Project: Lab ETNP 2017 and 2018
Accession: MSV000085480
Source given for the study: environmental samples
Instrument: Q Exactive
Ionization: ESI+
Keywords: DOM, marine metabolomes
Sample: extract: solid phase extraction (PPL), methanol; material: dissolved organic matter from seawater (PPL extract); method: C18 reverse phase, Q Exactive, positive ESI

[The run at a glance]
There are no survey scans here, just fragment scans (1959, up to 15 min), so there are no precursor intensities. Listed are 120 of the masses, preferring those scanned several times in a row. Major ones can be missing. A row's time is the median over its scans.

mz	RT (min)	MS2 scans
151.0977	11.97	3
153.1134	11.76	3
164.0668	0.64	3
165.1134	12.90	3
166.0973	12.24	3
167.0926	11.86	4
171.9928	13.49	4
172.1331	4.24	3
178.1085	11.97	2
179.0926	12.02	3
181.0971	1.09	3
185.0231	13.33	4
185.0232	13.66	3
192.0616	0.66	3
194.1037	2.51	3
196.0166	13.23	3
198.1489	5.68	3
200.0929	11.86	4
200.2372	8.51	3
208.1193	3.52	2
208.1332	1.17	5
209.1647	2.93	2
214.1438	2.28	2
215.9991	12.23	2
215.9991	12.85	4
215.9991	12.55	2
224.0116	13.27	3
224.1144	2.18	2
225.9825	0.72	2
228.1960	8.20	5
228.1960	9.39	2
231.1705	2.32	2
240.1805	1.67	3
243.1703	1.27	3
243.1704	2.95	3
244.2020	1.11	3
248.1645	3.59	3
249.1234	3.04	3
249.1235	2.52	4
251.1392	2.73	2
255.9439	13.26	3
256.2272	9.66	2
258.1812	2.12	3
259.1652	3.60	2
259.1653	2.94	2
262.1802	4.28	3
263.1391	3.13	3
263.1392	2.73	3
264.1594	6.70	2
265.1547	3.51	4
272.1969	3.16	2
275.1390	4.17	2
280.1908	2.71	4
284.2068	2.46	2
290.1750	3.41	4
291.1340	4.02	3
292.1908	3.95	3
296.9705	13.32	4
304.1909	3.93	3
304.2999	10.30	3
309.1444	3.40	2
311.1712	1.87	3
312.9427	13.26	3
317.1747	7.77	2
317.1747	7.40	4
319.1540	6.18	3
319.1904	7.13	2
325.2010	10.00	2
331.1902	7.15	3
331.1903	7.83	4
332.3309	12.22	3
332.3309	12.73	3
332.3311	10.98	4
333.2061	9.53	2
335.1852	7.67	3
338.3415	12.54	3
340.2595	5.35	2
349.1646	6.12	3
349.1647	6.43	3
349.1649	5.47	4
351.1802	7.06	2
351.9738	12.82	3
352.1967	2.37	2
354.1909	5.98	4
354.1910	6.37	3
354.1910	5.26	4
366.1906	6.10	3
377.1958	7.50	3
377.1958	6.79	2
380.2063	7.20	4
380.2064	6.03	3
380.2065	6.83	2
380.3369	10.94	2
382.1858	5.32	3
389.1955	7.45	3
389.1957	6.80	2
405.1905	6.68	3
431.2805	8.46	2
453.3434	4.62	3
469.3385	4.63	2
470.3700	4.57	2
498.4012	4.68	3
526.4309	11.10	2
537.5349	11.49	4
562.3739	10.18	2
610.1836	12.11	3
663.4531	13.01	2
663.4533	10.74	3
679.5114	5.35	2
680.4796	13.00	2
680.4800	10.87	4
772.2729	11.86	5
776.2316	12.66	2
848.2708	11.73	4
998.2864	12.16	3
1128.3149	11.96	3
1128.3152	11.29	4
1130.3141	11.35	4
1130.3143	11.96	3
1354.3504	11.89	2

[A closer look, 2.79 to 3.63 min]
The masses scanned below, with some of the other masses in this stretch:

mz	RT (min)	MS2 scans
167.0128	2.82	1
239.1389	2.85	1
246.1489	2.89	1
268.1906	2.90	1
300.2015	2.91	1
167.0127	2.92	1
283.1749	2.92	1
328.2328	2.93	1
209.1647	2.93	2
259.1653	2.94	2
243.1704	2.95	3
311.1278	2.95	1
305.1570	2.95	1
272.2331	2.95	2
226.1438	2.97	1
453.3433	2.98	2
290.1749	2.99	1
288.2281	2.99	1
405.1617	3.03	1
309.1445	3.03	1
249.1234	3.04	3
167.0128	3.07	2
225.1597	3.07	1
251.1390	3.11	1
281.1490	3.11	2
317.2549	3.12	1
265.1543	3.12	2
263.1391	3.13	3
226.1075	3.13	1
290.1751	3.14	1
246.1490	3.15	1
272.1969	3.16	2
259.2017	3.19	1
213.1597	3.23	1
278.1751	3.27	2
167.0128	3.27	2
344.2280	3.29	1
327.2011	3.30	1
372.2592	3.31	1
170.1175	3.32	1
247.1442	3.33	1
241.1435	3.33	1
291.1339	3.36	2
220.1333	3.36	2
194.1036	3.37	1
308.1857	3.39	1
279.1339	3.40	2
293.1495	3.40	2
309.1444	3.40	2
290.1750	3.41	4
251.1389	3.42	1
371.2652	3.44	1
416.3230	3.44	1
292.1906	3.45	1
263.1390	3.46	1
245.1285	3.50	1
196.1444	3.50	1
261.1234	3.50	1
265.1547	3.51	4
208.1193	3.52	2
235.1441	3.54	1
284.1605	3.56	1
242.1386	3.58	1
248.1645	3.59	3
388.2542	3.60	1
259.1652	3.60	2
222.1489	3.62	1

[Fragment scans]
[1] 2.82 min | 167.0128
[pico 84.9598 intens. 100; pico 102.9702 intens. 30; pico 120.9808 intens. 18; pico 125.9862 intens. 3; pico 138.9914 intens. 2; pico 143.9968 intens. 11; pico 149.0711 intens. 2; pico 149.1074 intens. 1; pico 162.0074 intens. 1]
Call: Reads as inorganic or metal-containing ion. Confidence 0.80.

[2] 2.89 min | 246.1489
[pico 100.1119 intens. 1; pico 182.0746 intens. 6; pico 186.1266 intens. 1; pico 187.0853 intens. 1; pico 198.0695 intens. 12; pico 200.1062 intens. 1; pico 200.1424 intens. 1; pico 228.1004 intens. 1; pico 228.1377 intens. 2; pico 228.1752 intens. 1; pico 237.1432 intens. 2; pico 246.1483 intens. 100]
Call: Ion formula probably C15H20NO2+.

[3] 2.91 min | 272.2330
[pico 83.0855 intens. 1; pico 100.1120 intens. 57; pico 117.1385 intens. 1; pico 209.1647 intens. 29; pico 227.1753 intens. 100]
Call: Candidate ion formulas, none certain: C14H30N3O2+, score 0.84. Top candidate: [M+H]+ of C14H29N3O2. If C14H30N3O2+: fragment formulas: 227.1753 C12H23N2O2+, 209.1647 C12H21N2O+, 100.1120 C6H14N+. Neutral losses: C2H7N to 227.1753.

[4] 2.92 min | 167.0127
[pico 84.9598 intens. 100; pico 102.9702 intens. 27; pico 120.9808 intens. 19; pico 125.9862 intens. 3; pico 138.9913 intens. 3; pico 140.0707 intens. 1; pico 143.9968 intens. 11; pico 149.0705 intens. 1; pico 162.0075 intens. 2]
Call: Reads as inorganic or metal-containing ion. Confidence 0.80.

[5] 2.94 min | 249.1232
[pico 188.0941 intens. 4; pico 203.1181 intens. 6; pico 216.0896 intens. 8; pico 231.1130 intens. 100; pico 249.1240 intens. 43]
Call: C13H17N2O3+; most likely C13H16N2O3 as [M+H]+. No structure assigned. Confidence 0.74.
Assigned peaks:
  m/z 203.1181 C12H15N2O+ loss of CH2O2
  m/z 231.1130 C13H15N2O2+ loss of H2O
  m/z 249.1240 C13H17N2O3+ precursor
Structure candidates for C13H16N2O3 [M+H]+, most likely first:
  CC1=C(N2CC2)C(=O)C(CCO)=C(N2CC2)C1=O: 0.07
  Cc1c(CO)c2c(n1C)C(=O)C=C(N(C)C)C2=O: 0.07
  something else: 0.86

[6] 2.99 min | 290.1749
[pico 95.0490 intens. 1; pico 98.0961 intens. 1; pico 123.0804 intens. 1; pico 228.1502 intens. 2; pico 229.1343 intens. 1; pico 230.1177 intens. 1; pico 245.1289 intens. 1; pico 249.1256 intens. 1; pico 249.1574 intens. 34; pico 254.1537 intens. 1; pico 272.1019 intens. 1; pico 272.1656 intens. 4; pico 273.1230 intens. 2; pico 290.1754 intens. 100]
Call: Composition C17H24NO3+; not identified further. This scan alone may not settle the call.

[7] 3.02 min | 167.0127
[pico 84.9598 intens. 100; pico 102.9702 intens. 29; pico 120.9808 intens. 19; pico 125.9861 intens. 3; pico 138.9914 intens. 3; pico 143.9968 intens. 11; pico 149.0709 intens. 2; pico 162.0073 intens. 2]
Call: Reads as inorganic or metal-containing ion. Confidence 0.80.

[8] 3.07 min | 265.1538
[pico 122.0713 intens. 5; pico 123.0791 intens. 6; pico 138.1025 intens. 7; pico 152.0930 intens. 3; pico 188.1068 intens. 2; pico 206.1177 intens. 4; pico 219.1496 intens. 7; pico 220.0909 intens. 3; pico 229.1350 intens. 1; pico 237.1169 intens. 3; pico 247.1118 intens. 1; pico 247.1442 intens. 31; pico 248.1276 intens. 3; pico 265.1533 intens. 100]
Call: Composition C14H21N2O3+; not identified further. This scan alone may not settle the call. Confidence 0.94.
Assigned peaks:
  m/z 188.1068 C12H14NO+ loss of C2H7NO2
  m/z 206.1177 C12H16NO2+ loss of C2H5NO
  m/z 219.1496 C13H19N2O+ loss of CH2O2
  m/z 247.1442 C14H19N2O2+ loss of H2O
  m/z 248.1276 C14H18NO3+ loss of NH3
  m/z 265.1533 C14H21N2O3+ precursor

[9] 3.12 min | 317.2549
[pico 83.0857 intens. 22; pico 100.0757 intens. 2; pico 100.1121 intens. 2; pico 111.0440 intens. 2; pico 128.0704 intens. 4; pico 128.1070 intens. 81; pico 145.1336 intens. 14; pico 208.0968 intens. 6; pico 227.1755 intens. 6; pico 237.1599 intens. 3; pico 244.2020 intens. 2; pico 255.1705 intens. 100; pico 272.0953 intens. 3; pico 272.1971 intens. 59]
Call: Candidate ion formulas, none certain: C15H33N4O3+, score 0.34. Neutral losses: C2H7N to 272.1971. Low-mass fragments fit 145.1336 C7H17N2O+, 128.1070 C7H14NO+, 83.0857 C6H11+.

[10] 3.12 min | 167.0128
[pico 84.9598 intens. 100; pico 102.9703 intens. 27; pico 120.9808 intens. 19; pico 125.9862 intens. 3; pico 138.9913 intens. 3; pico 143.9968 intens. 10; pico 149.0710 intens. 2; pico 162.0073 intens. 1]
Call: Reads as inorganic or metal-containing ion. Confidence 0.80.

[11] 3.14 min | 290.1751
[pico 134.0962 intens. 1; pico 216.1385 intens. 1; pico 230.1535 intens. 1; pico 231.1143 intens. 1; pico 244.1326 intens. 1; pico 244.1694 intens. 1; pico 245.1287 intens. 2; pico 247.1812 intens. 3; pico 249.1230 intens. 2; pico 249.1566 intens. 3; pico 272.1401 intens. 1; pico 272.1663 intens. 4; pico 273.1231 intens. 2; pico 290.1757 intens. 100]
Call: Composition C17H24NO3+; not identified further.

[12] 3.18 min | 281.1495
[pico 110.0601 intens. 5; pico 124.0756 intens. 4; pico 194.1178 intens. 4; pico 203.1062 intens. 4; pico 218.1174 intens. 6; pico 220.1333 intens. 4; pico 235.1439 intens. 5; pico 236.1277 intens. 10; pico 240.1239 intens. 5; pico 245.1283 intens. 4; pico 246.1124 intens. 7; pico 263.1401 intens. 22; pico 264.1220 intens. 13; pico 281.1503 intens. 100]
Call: Ion formula probably C14H21N2O4+. Confidence 0.89.
Assigned peaks:
  m/z 110.0601 C6H8NO+
  m/z 124.0756 C7H10NO+
  m/z 194.1178 C11H16NO2+ loss of C3H5NO2
  m/z 203.1062 C13H15O2+ loss of CH6N2O2
  m/z 218.1174 C13H16NO2+ loss of CH5NO2
  m/z 220.1333 C13H18NO2+ loss of CH3NO2
  m/z 235.1439 C13H19N2O2+ loss of CH2O2
  m/z 236.1277 C13H18NO3+ loss of CH3NO
  m/z 240.1239 C12H18NO4+ loss of C2H3N
  m/z 245.1283 C14H17N2O2+ loss of 2 H2O
  m/z 246.1124 C14H16NO3+ loss of H2O + NH3
  m/z 263.1401 C14H19N2O3+ loss of H2O
  m/z 281.1503 C14H21N2O4+ precursor

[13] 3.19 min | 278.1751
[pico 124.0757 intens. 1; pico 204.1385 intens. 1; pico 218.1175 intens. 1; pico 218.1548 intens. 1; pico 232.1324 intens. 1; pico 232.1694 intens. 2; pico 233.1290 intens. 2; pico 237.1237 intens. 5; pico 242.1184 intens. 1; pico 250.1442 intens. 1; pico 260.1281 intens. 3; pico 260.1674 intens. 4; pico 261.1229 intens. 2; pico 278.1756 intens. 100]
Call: C16H24NO3+; most likely C16H23NO3 as [M+H]+. No structure assigned.

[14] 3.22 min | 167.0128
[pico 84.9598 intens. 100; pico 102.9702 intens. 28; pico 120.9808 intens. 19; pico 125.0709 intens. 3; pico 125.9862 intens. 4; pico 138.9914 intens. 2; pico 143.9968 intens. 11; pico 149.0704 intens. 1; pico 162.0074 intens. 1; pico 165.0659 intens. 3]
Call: Reads as inorganic or metal-containing ion. Confidence 0.80.

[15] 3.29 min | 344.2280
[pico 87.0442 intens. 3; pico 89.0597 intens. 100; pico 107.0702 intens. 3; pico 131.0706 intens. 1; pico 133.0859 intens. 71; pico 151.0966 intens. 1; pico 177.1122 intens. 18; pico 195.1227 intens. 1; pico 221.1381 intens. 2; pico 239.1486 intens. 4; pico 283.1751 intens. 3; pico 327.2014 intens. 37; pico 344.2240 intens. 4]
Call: heptaethylene glycol, OCCOCCOCCOCCOCCOCCOCCO; C14H30O8, [M+NH4]+. No standard was run. Confidence 0.96. Class: Organooxygen compounds.
Assigned peaks:
  m/z 89.0597 C4H9O2+ from *CCOCCO
  m/z 133.0859 C6H13O3+ from *CCOCCOCCO
  m/z 177.1122 C8H17O4+ from *CCOCCOCCOCCO
  m/z 327.2014 C14H31O8+ loss of NH3
  m/z 344.2240 C14H34NO8+ precursor
Structure candidates for C14H30O8 [M+NH4]+, most likely first:
  heptaethylene glycol, OCCOCCOCCOCCOCCOCCOCCO: 0.96
  something else: 0.04

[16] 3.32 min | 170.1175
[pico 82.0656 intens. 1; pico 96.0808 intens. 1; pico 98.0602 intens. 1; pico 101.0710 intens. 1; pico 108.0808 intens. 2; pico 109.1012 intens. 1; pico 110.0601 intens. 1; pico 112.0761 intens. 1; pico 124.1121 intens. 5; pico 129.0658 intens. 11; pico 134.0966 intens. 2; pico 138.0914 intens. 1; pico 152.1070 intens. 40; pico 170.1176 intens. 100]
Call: C9H16NO2+; most likely C9H15NO2 as [M+H]+. No structure assigned. Confidence 0.83.
Assigned peaks:
  m/z 108.0808 C7H10N+ loss of C2H6O2
  m/z 124.1121 C8H14N+ loss of CH2O2
  m/z 134.0966 C9H12N+ loss of 2 H2O
  m/z 152.1070 C9H14NO+ loss of H2O
  m/z 170.1176 C9H16NO2+ precursor

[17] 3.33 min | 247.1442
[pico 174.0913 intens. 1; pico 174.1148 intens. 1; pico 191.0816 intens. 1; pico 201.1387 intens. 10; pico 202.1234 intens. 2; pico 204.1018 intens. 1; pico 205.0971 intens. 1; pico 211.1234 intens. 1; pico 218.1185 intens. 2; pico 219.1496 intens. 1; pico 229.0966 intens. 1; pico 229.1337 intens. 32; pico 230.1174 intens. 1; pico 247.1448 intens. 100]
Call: Composition C14H19N2O2+; not identified further. Confidence 0.99.
Assigned peaks:
  m/z 174.0913 C11H12NO+ loss of C3H7NO
  m/z 201.1387 C13H17N2+ loss of CH2O2
  m/z 202.1234 C13H16NO+ loss of CH3NO
  m/z 204.1018 C12H14NO2+ loss of C2H5N
  m/z 218.1185 C13H16NO2+ loss of CH3N
  m/z 229.1337 C14H17N2O+ loss of H2O
  m/z 247.1448 C14H19N2O2+ precursor

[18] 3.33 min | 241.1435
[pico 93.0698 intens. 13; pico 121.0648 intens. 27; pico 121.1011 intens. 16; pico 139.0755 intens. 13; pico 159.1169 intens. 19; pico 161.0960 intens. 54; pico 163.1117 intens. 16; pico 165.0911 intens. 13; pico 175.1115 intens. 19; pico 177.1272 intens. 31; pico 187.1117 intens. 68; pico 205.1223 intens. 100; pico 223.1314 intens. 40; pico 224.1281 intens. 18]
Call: C13H21O4+; most likely C13H20O4 as [M+H]+. No structure assigned. Confidence 0.98.
Assigned peaks:
  m/z 93.0698 C7H9+
  m/z 121.0648 C8H9O+
  m/z 121.1011 C9H13+
  m/z 139.0755 C8H11O2+
  m/z 159.1169 C12H15+
  m/z 161.0960 C11H13O+
  m/z 163.1117 C11H15O+ loss of C2H6O3
  m/z 165.0911 C10H13O2+ loss of C3H8O2
  m/z 175.1115 C12H15O+
  m/z 177.1272 C12H17O+ loss of CH2O2 + H2O
  m/z 187.1117 C13H15O+ loss of 3 H2O
  m/z 205.1223 C13H17O2+ loss of 2 H2O

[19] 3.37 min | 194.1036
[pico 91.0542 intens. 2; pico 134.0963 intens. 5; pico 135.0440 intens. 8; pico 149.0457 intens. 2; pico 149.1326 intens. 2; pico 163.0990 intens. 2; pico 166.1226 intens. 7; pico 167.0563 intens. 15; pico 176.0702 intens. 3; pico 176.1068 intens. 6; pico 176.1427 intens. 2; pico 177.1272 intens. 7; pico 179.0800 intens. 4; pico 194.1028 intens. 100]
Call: Reads as siloxane background ion. This scan alone may not settle the call. Confidence 0.93.

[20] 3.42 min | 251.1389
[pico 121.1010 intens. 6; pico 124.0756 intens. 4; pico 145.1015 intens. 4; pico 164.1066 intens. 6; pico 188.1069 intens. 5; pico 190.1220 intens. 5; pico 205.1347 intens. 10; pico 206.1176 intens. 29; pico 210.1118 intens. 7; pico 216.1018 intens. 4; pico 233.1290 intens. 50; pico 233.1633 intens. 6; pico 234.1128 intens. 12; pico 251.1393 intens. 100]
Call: Composition C13H19N2O3+; not identified further. Confidence 1.00.
Assigned peaks:
  m/z 121.1010 C9H13+
  m/z 124.0756 C7H10NO+
  m/z 145.1015 C11H13+
  m/z 164.1066 C10H14NO+ loss of C3H5NO2
  m/z 188.1069 C12H14NO+ loss of CH5NO2
  m/z 190.1220 C12H16NO+ loss of CH3NO2
  m/z 206.1176 C12H16NO2+ loss of CH3NO
  m/z 210.1118 C11H16NO3+ loss of C2H3N
  m/z 216.1018 C13H14NO2+ loss of H2O + NH3
  m/z 233.1290 C13H17N2O2+ loss of H2O
  m/z 234.1128 C13H16NO3+ loss of NH3
  m/z 251.1393 C13H19N2O3+ precursor

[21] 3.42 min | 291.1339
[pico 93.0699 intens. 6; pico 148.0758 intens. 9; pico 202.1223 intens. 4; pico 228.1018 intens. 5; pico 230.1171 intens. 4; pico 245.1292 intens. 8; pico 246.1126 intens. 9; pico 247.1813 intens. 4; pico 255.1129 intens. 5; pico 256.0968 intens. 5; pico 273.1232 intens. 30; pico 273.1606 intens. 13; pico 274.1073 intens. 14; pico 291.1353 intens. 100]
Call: Composition C15H19N2O4+; not identified further. Confidence 1.00.
Assigned peaks:
  m/z 93.0699 C7H9+
  m/z 148.0758 C9H10NO+
  m/z 202.1223 C13H16NO+ loss of C2H3NO3
  m/z 228.1018 C14H14NO2+ loss of CH5NO2
  m/z 230.1171 C14H16NO2+ loss of CH3NO2
  m/z 245.1292 C14H17N2O2+ loss of CH2O2
  m/z 246.1126 C14H16NO3+ loss of CH3NO
  m/z 255.1129 C15H15N2O2+ loss of 2 H2O
  m/z 256.0968 C15H14NO3+ loss of H2O + NH3
  m/z 273.1232 C15H17N2O3+ loss of H2O
  m/z 274.1073 C15H16NO4+ loss of NH3
  m/z 291.1353 C15H19N2O4+ precursor

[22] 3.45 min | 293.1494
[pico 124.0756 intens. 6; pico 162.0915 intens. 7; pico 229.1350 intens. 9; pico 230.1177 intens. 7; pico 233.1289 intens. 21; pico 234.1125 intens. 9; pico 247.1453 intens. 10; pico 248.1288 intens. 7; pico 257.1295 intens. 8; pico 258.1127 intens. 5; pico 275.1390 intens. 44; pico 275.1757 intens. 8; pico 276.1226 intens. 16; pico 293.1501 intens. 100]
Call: Composition C15H21N2O4+; not identified further. Confidence 1.00.
Assigned peaks:
  m/z 124.0756 C7H10NO+
  m/z 162.0915 C10H12NO+
  m/z 230.1177 C14H16NO2+ loss of CH5NO2
  m/z 233.1289 C13H17N2O2+ loss of C2H4O2
  m/z 234.1125 C13H16NO3+ loss of C2H5NO
  m/z 248.1288 C14H18NO3+ loss of CH3NO
  m/z 257.1295 C15H17N2O2+ loss of 2 H2O
  m/z 258.1127 C15H16NO3+ loss of H2O + NH3
  m/z 275.1390 C15H19N2O3+ loss of H2O
  m/z 276.1226 C15H18NO4+ loss of NH3
  m/z 293.1501 C15H21N2O4+ precursor

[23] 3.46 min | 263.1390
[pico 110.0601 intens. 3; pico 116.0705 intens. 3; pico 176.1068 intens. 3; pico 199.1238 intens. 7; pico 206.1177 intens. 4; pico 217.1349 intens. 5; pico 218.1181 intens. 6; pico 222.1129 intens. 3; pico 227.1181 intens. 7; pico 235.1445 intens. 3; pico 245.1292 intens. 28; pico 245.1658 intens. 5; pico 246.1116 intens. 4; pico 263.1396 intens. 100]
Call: Composition C14H19N2O3+; not identified further. Confidence 0.97.
Assigned peaks:
  m/z 110.0601 C6H8NO+
  m/z 116.0705 C5H10NO2+
  m/z 176.1068 C11H14NO+ loss of C3H5NO2
  m/z 199.1238 C13H15N2+ loss of CH2O2 + H2O
  m/z 206.1177 C12H16NO2+ loss of C2H3NO
  m/z 218.1181 C13H16NO2+ loss of CH3NO
  m/z 222.1129 C12H16NO3+ loss of C2H3N
  m/z 227.1181 C14H15N2O+ loss of 2 H2O
  m/z 235.1445 C13H19N2O2+ loss of CO
  m/z 245.1292 C14H17N2O2+ loss of H2O
  m/z 246.1116 C14H16NO3+ loss of NH3
  m/z 263.1396 C14H19N2O3+ precursor

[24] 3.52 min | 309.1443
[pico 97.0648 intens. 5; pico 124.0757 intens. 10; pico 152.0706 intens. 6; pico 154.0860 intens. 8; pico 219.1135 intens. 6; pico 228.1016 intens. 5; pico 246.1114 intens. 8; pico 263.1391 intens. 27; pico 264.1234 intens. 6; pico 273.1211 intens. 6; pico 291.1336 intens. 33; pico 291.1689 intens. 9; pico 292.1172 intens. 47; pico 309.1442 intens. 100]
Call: Composition C15H21N2O5+; not identified further. Confidence 0.99.
Assigned peaks:
  m/z 97.0648 C6H9O+
  m/z 124.0757 C7H10NO+
  m/z 152.0706 C8H10NO2+
  m/z 154.0860 C8H12NO2+
  m/z 219.1135 C12H15N2O2+ loss of C3H6O3
  m/z 228.1016 C14H14NO2+
  m/z 263.1391 C14H19N2O3+ loss of CH2O2
  m/z 264.1234 C14H18NO4+ loss of CH3NO
  m/z 291.1336 C15H19N2O4+ loss of H2O
  m/z 292.1172 C15H18NO5+ loss of NH3
  m/z 309.1442 C15H21N2O5+ precursor

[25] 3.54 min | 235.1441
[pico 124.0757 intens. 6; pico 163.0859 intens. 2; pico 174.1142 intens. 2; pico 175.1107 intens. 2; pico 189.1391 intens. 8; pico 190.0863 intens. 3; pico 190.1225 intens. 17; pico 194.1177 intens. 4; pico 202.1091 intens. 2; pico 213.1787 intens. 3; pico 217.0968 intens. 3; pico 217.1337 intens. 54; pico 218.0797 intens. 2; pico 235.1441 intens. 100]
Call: Composition C13H19N2O2+; not identified further. Confidence 0.99.
Assigned peaks:
  m/z 124.0757 C7H10NO+
  m/z 163.0859 C9H11N2O+ loss of C4H8O
  m/z 189.1391 C12H17N2+ loss of CH2O2
  m/z 190.0863 C11H12NO2+ loss of C2H7N
  m/z 190.1225 C12H16NO+ loss of CH3NO
  m/z 194.1177 C11H16NO2+ loss of C2H3N
  m/z 217.1337 C13H17N2O+ loss of H2O
  m/z 235.1441 C13H19N2O2+ precursor

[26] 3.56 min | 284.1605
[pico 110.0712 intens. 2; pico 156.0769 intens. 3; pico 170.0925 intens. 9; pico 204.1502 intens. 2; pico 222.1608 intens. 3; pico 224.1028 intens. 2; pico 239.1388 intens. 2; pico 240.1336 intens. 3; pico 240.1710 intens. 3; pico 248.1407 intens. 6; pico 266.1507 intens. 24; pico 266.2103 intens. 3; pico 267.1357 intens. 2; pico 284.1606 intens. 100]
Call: Ion formula probably C13H22N3O4+. Confidence 0.85.
Assigned peaks:
  m/z 110.0712 C5H8N3+
  m/z 156.0769 C6H10N3O2+
  m/z 170.0925 C7H12N3O2+
  m/z 204.1502 C12H18N3+ loss of CH4O4
  m/z 222.1608 C12H20N3O+ loss of CH2O3
  m/z 224.1028 C10H14N3O3+ loss of C3H8O
  m/z 239.1388 C12H19N2O3+ loss of CH3NO
  m/z 240.1336 C11H18N3O3+ loss of C2H4O
  m/z 240.1710 C12H22N3O2+ loss of CO2
  m/z 266.1507 C13H20N3O3+ loss of H2O
  m/z 284.1606 C13H22N3O4+ precursor

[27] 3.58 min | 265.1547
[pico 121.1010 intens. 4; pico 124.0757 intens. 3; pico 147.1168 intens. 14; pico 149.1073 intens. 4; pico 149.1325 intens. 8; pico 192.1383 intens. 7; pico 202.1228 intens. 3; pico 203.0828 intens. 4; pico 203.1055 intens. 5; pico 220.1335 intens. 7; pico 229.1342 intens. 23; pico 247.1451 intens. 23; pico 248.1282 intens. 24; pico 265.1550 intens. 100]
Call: Composition C14H21N2O3+; not identified further. Confidence 0.98.
Assigned peaks:
  m/z 121.1010 C9H13+
  m/z 124.0757 C7H10NO+
  m/z 147.1168 C11H15+
  m/z 149.1073 C9H13N2+
  m/z 149.1325 C11H17+
  m/z 192.1383 C12H18NO+ loss of C2H3NO2
  m/z 202.1228 C13H16NO+ loss of CH5NO2
  m/z 220.1335 C13H18NO2+ loss of CH3NO
  m/z 229.1342 C14H17N2O+ loss of 2 H2O
  m/z 247.1451 C14H19N2O2+ loss of H2O
  m/z 248.1282 C14H18NO3+ loss of NH3
  m/z 265.1550 C14H21N2O3+ precursor

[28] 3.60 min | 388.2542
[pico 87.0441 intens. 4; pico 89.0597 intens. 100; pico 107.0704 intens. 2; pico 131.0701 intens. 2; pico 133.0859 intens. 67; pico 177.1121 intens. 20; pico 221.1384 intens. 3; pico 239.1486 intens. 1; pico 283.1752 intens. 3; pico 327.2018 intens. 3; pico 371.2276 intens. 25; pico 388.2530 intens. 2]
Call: Octaethylene glycol, OCCOCCOCCOCCOCCOCCOCCOCCO; C16H34O9, [M+NH4]+. No standard was run. Confidence 0.91. Class: Organooxygen compounds.
Assigned peaks:
  m/z 89.0597 C4H9O2+ from *CCOCCO
  m/z 133.0859 C6H13O3+ from *CCOCCOCCO
  m/z 177.1121 C8H17O4+ from *CCOCCOCCOCCO
  m/z 371.2276 C16H35O9+ loss of NH3
  m/z 388.2530 C16H38NO9+ precursor
Structure candidates for C16H34O9 [M+NH4]+, most likely first:
  Octaethylene glycol, OCCOCCOCCOCCOCCOCCOCCOCCO: 0.91
  something else: 0.09

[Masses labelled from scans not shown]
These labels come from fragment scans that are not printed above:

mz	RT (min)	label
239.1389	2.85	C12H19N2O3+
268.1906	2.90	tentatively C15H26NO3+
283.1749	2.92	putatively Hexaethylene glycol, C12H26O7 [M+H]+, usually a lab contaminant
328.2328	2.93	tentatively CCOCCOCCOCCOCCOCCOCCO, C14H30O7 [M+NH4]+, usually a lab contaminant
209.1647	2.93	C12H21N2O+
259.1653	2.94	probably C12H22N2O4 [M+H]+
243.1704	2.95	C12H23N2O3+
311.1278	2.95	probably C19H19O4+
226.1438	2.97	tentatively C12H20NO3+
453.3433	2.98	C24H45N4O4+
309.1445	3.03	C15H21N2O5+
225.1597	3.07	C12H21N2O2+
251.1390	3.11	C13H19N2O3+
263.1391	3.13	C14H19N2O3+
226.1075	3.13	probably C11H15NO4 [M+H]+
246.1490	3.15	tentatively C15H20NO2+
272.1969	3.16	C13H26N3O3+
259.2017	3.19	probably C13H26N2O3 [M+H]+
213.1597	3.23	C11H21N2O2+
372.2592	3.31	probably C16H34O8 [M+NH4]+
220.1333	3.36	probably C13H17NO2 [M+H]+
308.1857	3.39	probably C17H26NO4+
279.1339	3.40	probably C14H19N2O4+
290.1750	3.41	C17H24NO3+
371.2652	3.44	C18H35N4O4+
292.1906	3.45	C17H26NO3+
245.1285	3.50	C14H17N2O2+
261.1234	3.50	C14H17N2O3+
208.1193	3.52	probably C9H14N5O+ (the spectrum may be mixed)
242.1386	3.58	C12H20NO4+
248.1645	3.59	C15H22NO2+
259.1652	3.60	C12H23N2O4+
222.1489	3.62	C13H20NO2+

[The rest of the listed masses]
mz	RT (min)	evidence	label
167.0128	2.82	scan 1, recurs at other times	probably an inorganic or metal-containing ion (perhaps background, or a peak's tail)
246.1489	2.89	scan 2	tentatively C15H20NO2+
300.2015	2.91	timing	probably [M+NH4]+ of the molecule that gives 283.1749 (putatively Hexaethylene glycol), usually a lab contaminant
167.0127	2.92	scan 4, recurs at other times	probably an inorganic or metal-containing ion (perhaps background, or a peak's tail)
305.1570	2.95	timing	probably [M+Na]+ of the molecule that gives 283.1749 (putatively Hexaethylene glycol), usually a lab contaminant
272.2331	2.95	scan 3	unknown
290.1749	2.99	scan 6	probably C17H24NO3+
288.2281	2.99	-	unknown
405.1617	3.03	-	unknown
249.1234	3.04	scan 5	probably C13H16N2O3 [M+H]+
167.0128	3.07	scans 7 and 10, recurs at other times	probably an inorganic or metal-containing ion (perhaps background, or a peak's tail)
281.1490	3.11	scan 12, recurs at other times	tentatively C14H21N2O4+ (perhaps background, or a peak's tail)
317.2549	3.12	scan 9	unknown
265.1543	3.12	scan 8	probably C14H21N2O3+
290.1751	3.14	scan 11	probably C17H24NO3+
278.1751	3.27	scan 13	probably C16H23NO3 [M+H]+
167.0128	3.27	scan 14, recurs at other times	probably an inorganic or metal-containing ion (perhaps background, or a peak's tail)
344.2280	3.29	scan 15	heptaethylene glycol, C14H30O8 [M+NH4]+, usually a lab contaminant
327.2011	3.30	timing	probably [M+H]+ of the molecule that gives 344.2280 (heptaethylene glycol), usually a lab contaminant
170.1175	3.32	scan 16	probably C9H15NO2 [M+H]+
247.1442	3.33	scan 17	C14H19N2O2+
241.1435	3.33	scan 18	probably C13H20O4 [M+H]+
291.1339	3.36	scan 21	C15H19N2O4+
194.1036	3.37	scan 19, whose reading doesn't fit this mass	unknown
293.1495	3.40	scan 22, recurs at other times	C15H21N2O4+ (perhaps background, or a peak's tail)
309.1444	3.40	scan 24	C15H21N2O5+
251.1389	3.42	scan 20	C13H19N2O3+
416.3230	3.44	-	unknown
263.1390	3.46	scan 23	C14H19N2O3+
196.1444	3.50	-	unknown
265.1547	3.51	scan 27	C14H21N2O3+
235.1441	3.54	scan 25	C13H19N2O2+
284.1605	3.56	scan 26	tentatively C13H22N3O4+
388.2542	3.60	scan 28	Octaethylene glycol, C16H34O9 [M+NH4]+, usually a lab contaminant

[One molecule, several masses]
- At 2.92 min, 3 masses probably come from one molecule, putatively Hexaethylene glycol (C12H26O7), usually a lab contaminant: 283.1749 [M+H]+, 305.1570 [M+Na]+ and 300.2015 [M+NH4]+.
- At 3.29 min, 2 masses probably come from one molecule, heptaethylene glycol (C14H30O8), usually a lab contaminant: 344.2280 [M+NH4]+ and 327.2011 [M+H]+.